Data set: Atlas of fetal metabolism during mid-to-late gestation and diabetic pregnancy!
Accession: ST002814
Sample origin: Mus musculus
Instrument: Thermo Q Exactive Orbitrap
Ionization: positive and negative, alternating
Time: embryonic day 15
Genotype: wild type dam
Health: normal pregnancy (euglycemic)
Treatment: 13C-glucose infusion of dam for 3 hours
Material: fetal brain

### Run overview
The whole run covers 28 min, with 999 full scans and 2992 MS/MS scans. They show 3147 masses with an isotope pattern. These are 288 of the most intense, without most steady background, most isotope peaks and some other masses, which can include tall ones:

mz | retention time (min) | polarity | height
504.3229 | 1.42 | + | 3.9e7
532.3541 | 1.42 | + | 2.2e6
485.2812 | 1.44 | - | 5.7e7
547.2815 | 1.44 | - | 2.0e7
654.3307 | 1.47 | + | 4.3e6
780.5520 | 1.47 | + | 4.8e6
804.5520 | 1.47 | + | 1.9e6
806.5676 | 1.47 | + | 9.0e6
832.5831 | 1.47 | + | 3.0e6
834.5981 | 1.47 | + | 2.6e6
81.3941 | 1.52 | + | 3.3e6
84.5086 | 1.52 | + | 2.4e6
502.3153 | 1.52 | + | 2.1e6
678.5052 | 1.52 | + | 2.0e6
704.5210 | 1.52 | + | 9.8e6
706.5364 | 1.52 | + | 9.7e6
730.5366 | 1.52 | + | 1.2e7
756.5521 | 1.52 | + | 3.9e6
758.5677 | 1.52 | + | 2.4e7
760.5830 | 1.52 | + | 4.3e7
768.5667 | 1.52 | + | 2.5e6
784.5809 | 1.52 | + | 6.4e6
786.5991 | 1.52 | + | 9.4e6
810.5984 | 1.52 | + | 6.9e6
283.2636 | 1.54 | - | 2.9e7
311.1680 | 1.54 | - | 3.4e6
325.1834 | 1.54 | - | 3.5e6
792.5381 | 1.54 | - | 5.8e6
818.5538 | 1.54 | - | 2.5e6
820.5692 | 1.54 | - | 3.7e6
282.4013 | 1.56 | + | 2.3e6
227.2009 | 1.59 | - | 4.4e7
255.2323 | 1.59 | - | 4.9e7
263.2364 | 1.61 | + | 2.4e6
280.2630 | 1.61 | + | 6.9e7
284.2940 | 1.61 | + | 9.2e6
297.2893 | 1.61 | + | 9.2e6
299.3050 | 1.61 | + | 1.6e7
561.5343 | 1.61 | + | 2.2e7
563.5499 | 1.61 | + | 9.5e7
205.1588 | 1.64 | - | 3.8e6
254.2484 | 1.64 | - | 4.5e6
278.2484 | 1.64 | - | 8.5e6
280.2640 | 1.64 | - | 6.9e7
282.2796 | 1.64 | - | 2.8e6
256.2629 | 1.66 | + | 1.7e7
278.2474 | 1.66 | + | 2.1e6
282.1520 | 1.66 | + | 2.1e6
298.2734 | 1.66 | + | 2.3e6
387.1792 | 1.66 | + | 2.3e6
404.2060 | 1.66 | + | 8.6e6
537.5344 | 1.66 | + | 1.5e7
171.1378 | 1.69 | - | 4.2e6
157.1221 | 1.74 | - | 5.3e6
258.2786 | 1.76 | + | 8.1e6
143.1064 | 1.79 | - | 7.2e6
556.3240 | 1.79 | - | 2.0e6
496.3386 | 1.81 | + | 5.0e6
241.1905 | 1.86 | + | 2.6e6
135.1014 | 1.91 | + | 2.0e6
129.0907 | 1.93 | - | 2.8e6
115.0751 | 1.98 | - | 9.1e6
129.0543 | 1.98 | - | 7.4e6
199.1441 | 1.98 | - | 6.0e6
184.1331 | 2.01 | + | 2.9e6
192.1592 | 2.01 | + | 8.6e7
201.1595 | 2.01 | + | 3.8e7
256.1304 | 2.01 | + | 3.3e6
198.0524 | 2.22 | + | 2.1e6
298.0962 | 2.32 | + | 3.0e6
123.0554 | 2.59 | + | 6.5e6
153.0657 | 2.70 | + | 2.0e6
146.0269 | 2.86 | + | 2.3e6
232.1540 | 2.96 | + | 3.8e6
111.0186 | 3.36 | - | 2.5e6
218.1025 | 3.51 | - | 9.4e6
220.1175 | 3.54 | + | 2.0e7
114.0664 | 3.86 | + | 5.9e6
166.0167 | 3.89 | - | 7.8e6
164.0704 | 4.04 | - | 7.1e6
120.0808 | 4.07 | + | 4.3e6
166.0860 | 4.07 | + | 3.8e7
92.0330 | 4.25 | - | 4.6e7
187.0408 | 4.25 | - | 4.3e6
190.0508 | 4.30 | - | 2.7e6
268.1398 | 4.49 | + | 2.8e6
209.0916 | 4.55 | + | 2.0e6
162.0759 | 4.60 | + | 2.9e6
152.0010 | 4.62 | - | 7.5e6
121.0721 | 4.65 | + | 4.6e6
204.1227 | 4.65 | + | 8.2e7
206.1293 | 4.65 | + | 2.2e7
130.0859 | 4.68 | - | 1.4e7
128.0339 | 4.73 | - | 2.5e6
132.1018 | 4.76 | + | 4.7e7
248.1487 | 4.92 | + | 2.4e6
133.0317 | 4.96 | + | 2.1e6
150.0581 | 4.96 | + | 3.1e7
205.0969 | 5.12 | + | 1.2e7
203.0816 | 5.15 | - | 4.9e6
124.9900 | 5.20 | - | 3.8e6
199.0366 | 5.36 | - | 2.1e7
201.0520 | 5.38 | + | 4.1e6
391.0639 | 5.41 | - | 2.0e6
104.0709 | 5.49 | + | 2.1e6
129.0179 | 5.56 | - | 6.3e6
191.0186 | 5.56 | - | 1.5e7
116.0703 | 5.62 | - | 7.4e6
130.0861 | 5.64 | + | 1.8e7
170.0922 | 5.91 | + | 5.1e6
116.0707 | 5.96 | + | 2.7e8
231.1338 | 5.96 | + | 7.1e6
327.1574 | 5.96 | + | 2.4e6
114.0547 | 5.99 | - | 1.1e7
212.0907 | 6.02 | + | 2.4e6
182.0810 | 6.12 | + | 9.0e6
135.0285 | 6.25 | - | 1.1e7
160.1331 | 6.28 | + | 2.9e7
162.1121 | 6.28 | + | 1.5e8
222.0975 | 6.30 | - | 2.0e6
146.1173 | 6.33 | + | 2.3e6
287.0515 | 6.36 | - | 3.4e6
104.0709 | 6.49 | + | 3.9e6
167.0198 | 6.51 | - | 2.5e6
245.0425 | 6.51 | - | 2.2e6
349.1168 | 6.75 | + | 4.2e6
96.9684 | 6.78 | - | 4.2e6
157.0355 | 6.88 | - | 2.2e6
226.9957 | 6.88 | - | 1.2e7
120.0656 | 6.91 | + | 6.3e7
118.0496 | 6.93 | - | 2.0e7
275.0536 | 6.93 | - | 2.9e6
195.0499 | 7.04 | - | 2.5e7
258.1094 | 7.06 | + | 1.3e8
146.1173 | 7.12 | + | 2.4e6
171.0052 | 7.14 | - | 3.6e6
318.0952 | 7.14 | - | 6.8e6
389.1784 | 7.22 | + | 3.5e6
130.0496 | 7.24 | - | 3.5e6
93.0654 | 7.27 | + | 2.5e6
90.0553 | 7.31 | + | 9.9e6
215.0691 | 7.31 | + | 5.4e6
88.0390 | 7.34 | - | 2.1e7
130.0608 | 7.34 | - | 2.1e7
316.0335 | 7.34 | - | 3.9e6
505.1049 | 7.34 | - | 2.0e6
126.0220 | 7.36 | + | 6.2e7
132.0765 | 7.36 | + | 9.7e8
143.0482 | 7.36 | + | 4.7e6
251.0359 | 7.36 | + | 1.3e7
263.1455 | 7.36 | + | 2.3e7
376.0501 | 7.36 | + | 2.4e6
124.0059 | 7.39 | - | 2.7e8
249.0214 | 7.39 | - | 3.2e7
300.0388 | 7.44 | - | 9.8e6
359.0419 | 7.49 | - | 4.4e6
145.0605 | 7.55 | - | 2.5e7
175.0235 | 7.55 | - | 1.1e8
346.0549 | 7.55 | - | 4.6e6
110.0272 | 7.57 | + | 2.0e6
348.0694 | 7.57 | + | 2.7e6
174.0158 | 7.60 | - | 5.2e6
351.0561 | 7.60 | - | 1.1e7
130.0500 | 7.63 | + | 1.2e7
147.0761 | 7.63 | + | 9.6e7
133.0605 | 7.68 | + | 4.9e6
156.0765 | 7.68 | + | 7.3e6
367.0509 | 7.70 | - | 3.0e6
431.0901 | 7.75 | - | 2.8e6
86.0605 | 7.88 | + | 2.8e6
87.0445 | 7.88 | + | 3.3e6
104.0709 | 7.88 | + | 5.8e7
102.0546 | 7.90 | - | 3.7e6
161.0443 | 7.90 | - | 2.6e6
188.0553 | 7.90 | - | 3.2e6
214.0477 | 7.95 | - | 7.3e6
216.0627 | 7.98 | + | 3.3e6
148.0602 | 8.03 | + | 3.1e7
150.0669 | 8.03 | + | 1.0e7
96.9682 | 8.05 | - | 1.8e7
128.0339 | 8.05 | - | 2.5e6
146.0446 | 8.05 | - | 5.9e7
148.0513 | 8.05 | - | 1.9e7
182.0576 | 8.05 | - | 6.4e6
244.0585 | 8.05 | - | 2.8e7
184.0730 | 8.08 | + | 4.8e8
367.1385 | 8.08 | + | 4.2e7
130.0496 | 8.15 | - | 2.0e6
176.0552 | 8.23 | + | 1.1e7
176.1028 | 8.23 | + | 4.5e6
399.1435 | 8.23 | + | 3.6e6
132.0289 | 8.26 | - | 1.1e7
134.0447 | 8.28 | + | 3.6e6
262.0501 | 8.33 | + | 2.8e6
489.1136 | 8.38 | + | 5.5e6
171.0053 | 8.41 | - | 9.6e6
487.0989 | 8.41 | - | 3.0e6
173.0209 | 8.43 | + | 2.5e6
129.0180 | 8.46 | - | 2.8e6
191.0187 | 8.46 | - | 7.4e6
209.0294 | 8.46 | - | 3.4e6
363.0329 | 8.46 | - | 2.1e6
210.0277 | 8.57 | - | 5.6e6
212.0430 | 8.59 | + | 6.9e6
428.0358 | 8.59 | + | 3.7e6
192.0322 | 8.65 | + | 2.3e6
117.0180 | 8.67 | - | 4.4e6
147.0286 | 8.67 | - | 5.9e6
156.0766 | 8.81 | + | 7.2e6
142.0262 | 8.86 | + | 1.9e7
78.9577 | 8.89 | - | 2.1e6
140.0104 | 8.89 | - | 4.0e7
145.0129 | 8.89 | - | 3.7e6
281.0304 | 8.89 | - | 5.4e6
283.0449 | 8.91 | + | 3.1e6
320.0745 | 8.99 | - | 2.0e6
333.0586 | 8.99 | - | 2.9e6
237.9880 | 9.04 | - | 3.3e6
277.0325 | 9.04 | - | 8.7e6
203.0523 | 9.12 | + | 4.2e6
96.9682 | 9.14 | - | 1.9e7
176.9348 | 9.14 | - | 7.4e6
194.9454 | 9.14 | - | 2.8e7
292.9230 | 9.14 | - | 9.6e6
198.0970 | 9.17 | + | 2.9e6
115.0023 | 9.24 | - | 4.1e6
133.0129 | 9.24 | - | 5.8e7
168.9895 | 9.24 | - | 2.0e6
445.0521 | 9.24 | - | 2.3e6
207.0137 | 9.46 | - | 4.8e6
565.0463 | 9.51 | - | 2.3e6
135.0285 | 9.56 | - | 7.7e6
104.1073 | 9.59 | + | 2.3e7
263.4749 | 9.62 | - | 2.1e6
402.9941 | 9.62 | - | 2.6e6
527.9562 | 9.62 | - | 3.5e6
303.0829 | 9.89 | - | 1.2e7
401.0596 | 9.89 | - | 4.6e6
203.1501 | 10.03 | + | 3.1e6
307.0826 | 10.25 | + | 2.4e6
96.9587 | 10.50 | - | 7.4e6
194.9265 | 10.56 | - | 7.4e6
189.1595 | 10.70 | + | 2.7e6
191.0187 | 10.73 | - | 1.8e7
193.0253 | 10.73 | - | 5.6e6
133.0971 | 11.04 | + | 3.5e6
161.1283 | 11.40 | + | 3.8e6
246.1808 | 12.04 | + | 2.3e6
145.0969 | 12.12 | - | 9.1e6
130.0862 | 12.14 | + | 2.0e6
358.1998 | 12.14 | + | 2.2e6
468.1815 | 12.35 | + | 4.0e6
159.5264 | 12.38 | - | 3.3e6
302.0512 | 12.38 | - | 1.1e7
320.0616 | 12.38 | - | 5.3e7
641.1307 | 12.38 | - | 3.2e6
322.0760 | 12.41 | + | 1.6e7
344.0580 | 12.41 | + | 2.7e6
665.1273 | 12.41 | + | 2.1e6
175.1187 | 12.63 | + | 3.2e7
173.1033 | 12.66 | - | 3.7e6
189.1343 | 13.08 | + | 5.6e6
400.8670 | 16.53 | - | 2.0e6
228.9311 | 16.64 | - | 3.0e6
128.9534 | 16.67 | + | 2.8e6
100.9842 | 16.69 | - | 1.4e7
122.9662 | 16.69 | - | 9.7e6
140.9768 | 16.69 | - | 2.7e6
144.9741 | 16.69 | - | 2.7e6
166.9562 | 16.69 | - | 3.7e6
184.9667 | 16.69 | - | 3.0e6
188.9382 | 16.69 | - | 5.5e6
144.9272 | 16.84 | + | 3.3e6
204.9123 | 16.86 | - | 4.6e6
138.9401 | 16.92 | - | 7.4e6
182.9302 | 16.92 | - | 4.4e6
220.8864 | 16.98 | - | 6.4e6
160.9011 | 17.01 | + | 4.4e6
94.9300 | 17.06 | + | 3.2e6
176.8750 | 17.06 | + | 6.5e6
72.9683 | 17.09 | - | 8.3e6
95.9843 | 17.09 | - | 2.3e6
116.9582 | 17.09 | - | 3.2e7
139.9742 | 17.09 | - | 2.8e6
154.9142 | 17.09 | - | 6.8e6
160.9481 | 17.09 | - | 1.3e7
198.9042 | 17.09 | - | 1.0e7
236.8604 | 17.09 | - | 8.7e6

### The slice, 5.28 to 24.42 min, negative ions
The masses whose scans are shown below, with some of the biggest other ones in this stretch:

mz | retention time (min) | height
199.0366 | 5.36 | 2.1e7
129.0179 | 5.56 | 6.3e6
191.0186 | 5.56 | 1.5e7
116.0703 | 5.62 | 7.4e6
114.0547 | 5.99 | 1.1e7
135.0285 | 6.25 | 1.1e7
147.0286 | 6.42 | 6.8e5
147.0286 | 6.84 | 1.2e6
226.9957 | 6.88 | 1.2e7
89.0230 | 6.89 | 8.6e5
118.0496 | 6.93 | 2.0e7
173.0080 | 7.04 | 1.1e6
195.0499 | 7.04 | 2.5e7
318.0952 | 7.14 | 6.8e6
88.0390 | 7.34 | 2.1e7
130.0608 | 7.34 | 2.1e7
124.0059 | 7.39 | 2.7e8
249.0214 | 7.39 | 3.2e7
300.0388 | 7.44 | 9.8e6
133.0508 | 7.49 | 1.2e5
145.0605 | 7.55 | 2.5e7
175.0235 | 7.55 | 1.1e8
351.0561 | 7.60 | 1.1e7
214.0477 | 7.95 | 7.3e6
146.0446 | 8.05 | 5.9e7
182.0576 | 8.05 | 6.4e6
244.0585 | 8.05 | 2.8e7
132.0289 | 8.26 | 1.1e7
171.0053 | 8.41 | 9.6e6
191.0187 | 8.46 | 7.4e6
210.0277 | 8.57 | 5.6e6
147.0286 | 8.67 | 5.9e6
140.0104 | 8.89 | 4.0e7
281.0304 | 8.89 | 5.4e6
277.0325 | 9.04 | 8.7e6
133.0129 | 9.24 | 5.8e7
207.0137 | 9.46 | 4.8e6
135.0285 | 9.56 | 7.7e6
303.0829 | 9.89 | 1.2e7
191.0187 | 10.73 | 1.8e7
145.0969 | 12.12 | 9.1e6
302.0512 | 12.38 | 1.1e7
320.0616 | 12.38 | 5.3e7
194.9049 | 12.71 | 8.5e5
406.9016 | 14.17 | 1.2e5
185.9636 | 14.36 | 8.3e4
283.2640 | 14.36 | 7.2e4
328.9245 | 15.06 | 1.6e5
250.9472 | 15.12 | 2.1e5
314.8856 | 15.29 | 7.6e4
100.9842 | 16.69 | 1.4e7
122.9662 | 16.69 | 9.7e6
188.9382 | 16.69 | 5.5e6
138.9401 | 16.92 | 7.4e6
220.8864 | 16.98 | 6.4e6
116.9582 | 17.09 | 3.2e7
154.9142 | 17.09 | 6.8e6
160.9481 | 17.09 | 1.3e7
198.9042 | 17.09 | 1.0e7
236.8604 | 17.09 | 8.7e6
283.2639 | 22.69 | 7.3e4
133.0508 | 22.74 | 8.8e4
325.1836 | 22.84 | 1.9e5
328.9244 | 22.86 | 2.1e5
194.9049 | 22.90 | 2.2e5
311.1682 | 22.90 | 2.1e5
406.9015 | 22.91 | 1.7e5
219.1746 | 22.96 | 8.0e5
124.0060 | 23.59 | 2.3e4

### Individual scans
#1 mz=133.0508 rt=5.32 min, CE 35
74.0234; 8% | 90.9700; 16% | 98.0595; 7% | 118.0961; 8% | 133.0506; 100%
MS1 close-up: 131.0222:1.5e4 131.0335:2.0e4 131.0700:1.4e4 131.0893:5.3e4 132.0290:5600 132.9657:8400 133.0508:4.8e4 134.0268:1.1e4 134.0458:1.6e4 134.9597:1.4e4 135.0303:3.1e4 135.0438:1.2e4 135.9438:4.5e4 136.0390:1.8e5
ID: Ion formula probably C5H9O4-.

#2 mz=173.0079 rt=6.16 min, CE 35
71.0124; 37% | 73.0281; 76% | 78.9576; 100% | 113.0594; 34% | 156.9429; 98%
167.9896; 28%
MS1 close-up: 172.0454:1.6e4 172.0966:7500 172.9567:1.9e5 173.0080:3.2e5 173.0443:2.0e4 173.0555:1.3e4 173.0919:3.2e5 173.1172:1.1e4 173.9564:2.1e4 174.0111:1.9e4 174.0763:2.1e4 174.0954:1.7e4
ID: Composition C6H5O6-; not identified further. A better scan would help confirm this. Some main peaks are unassigned, so the spectrum may be mixed. The spectrum may be mixed.

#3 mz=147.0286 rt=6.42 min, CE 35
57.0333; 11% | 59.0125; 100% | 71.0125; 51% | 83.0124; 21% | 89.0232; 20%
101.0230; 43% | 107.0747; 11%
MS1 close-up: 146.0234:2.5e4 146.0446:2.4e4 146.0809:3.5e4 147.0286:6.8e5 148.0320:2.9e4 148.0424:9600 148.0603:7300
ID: Ion formula probably C5H7O5-.

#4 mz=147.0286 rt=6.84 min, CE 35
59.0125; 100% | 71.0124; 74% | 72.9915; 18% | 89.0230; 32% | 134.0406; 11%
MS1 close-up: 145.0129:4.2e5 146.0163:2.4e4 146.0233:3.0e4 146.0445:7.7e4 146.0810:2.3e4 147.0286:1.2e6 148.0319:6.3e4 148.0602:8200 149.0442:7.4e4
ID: Ion formula probably C5H7O5-.

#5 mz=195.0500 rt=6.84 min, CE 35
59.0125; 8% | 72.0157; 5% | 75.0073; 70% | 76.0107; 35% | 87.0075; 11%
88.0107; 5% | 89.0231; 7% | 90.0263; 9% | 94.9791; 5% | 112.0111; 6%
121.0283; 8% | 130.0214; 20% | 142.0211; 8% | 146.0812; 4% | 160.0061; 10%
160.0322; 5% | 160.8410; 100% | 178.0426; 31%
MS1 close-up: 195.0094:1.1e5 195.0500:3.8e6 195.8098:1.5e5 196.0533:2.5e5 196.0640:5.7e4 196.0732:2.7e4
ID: Composition C6H11O7-; not identified further. Some main peaks are unassigned, so the spectrum may be mixed.

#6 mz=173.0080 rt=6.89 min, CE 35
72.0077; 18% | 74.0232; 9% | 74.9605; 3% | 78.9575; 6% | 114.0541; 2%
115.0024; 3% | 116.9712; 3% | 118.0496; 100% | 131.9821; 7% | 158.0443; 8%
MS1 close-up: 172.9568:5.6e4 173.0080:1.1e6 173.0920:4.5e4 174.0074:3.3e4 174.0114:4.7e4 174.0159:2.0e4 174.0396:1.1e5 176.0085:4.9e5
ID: Composition C6H5O6-; not identified further. A better scan would help confirm this. Some main peaks are unassigned, so the spectrum may be mixed.

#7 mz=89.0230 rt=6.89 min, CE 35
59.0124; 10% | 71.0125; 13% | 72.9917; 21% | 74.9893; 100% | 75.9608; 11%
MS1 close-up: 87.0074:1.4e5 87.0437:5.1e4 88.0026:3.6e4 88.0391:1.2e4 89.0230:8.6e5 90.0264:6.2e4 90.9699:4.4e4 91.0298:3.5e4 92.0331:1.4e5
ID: Mass differences fit H2O to 71.0125, CH2O to 59.0124. No confident formula. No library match.

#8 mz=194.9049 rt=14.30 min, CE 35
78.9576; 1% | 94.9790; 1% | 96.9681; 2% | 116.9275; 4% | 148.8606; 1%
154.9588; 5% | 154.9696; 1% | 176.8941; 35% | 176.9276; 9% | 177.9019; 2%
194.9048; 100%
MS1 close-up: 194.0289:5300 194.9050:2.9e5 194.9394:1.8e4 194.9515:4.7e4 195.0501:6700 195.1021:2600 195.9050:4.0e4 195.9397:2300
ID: Likely inorganic or metal-containing ion. Estimated probability 0.80.

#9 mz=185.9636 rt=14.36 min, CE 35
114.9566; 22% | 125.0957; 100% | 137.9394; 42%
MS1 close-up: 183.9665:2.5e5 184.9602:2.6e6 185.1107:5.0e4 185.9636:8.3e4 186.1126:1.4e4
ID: Likely inorganic or metal-containing ion. A better scan would help confirm this. Estimated probability 0.78.

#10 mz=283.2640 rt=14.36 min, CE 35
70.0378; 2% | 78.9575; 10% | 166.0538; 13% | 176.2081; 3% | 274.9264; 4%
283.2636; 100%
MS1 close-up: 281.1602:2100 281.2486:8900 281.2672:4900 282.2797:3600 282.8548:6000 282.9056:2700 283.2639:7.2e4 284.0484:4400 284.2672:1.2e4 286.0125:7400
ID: Composition C18H35O2-; not identified further.

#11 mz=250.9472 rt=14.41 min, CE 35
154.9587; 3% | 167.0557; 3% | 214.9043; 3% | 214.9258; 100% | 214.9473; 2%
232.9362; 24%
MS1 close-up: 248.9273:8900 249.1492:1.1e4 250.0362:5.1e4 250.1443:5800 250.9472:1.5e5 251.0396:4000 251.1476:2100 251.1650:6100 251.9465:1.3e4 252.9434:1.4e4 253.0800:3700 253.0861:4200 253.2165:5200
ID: Likely inorganic or metal-containing ion. Estimated probability 0.80.

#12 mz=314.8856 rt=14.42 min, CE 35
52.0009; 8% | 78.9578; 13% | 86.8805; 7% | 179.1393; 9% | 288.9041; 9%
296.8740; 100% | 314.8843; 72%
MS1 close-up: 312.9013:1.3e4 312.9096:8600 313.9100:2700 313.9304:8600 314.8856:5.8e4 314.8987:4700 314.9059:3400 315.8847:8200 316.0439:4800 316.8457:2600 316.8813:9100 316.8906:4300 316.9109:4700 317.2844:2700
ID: Likely inorganic or metal-containing ion. A better scan would help confirm this. Estimated probability 0.78.

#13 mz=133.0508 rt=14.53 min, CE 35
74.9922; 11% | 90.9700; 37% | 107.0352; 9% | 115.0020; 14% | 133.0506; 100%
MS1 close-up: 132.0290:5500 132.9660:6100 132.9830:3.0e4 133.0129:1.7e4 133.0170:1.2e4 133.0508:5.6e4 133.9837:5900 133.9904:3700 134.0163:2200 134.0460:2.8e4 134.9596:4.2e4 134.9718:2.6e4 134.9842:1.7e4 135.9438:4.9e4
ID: Ion formula probably C5H9O4-. A better scan would help confirm this. The spectrum may be mixed.

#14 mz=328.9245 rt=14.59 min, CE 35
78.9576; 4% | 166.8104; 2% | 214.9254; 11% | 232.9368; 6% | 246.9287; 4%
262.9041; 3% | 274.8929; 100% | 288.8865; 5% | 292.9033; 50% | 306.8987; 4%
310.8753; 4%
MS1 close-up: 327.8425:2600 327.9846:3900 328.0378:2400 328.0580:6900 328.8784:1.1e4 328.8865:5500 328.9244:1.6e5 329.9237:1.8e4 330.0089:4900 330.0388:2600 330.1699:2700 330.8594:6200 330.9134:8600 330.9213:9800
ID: Likely inorganic or metal-containing ion. Estimated probability 0.80.

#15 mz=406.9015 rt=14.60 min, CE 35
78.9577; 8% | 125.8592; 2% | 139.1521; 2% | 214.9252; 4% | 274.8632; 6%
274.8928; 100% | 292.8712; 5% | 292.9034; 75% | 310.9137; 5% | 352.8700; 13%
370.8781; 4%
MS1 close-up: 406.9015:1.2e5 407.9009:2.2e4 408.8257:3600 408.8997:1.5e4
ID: Likely inorganic or metal-containing ion. Estimated probability 0.80.

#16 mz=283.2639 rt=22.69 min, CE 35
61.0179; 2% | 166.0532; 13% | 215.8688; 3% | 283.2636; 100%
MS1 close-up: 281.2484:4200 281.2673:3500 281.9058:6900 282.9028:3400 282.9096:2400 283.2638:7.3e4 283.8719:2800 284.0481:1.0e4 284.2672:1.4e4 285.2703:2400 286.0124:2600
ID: Ion formula probably C18H35O2-.

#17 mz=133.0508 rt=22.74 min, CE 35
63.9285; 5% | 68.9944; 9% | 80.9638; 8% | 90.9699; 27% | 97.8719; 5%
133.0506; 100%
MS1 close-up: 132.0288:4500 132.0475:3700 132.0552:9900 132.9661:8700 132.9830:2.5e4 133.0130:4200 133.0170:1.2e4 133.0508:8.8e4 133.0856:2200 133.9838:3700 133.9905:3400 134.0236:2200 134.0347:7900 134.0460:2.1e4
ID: Composition C5H9O4-; not identified further. A better scan would help confirm this.

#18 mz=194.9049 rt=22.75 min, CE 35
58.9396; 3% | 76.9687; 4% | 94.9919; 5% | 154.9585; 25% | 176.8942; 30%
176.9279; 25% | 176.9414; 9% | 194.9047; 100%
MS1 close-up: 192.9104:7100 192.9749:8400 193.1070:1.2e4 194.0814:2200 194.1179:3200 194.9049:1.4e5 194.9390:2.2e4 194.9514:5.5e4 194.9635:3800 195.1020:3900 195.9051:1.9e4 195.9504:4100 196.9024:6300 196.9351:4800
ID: Likely inorganic or metal-containing ion. Estimated probability 0.80.

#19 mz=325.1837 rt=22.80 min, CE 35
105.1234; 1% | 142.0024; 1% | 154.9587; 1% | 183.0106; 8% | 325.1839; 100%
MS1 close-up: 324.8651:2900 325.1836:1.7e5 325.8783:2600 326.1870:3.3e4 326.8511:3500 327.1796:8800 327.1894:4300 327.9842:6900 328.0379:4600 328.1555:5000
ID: C18H29O3S-; most likely C18H30O3S as [M-H]-. No structure assigned.

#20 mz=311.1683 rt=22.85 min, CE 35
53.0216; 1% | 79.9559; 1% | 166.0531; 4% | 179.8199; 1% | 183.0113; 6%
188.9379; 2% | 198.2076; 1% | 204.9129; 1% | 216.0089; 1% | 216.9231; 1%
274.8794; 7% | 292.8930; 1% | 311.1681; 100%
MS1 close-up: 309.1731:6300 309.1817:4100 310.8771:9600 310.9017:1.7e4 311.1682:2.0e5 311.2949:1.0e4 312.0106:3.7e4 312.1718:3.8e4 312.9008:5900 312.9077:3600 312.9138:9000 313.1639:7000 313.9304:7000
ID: C17H27O3S-; most likely C17H28O3S as [M-H]-. No structure assigned.

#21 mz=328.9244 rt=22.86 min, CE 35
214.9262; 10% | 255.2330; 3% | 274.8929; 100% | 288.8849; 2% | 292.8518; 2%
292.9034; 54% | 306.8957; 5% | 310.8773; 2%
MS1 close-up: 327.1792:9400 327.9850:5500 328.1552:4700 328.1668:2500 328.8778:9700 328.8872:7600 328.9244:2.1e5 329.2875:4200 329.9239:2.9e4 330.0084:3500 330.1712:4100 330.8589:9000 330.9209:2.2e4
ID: Likely inorganic or metal-containing ion. Estimated probability 0.80.

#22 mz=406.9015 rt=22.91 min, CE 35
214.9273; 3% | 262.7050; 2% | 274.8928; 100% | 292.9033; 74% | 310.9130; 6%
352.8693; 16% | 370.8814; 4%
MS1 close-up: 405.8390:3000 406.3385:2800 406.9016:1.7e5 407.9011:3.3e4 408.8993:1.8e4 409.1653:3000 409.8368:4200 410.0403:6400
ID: Likely inorganic or metal-containing ion. Estimated probability 0.80.

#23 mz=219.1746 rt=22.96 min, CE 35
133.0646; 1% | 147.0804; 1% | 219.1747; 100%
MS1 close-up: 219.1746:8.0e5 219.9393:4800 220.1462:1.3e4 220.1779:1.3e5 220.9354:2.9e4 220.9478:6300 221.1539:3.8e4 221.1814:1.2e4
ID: Ion formula probably C15H23O-.

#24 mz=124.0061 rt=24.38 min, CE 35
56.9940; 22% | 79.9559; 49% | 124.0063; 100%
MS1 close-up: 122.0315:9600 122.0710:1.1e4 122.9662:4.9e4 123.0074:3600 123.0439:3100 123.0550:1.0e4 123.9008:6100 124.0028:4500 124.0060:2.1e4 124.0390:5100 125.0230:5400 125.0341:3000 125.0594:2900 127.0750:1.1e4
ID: Likely inorganic or metal-containing ion. A better scan would help confirm this. Estimated probability 0.78.

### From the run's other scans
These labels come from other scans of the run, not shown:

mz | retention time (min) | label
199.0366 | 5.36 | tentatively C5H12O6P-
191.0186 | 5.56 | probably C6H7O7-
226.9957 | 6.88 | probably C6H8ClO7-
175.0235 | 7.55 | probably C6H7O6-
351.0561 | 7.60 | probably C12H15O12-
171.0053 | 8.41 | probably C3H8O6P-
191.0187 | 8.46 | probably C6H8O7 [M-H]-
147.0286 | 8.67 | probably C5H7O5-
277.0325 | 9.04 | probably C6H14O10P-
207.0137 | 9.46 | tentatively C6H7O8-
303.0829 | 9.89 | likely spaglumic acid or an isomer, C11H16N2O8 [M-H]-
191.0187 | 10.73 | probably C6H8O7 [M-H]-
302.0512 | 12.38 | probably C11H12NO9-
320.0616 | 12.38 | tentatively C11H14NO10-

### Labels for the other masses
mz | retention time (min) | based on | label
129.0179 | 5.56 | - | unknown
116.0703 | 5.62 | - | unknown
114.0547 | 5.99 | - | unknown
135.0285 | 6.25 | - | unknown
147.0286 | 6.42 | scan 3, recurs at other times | tentatively C5H7O5- (perhaps background, or a peak's tail)
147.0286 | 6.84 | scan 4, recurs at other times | tentatively C5H7O5- (perhaps background, or a peak's tail)
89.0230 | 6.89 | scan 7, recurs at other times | unknown (perhaps background, or a peak's tail)
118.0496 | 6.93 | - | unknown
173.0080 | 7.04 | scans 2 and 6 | probably C6H5O6- (the spectrum may be mixed)
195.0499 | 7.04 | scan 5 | probably C6H11O7- (the spectrum may be mixed)
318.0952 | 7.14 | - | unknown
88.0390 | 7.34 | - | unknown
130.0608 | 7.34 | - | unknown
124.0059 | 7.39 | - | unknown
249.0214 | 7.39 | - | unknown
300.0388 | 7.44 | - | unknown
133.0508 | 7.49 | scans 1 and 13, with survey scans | probably an isotope peak of 131.0448, and not the ion that its scan alone suggests
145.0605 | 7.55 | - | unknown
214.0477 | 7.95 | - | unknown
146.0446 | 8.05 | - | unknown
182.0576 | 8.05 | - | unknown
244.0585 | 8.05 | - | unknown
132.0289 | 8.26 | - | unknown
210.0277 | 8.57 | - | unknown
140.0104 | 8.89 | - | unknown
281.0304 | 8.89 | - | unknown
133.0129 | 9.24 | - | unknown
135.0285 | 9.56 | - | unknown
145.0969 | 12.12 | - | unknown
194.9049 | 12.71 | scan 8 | probably an inorganic or metal-containing ion
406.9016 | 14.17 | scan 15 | probably an inorganic or metal-containing ion
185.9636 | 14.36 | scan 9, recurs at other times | probably an inorganic or metal-containing ion (perhaps background, or a peak's tail)
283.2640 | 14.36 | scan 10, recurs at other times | probably C18H35O2- (perhaps background, or a peak's tail)
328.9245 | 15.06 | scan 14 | probably an inorganic or metal-containing ion
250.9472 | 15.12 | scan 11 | probably an inorganic or metal-containing ion
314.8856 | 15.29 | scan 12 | probably an inorganic or metal-containing ion
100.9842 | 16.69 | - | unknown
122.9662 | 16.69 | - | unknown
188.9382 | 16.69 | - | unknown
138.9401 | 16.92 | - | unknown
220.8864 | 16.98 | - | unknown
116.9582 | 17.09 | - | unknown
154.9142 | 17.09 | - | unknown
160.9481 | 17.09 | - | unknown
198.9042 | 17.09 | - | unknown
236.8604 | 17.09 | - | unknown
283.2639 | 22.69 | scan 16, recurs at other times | tentatively C18H35O2- (perhaps background, or a peak's tail)
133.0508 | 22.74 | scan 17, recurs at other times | probably C5H9O4- (perhaps background, or a peak's tail)
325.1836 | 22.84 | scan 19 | probably C18H30O3S [M-H]-
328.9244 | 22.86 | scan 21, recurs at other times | probably an inorganic or metal-containing ion (perhaps background, or a peak's tail)
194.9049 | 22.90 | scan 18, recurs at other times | probably an inorganic or metal-containing ion (perhaps background, or a peak's tail)
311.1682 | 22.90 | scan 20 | probably C17H28O3S [M-H]-
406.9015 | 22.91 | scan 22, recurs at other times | probably an inorganic or metal-containing ion (perhaps background, or a peak's tail)
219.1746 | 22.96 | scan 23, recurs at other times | tentatively C15H23O- (perhaps background, or a peak's tail)
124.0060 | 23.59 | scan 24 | probably an inorganic or metal-containing ion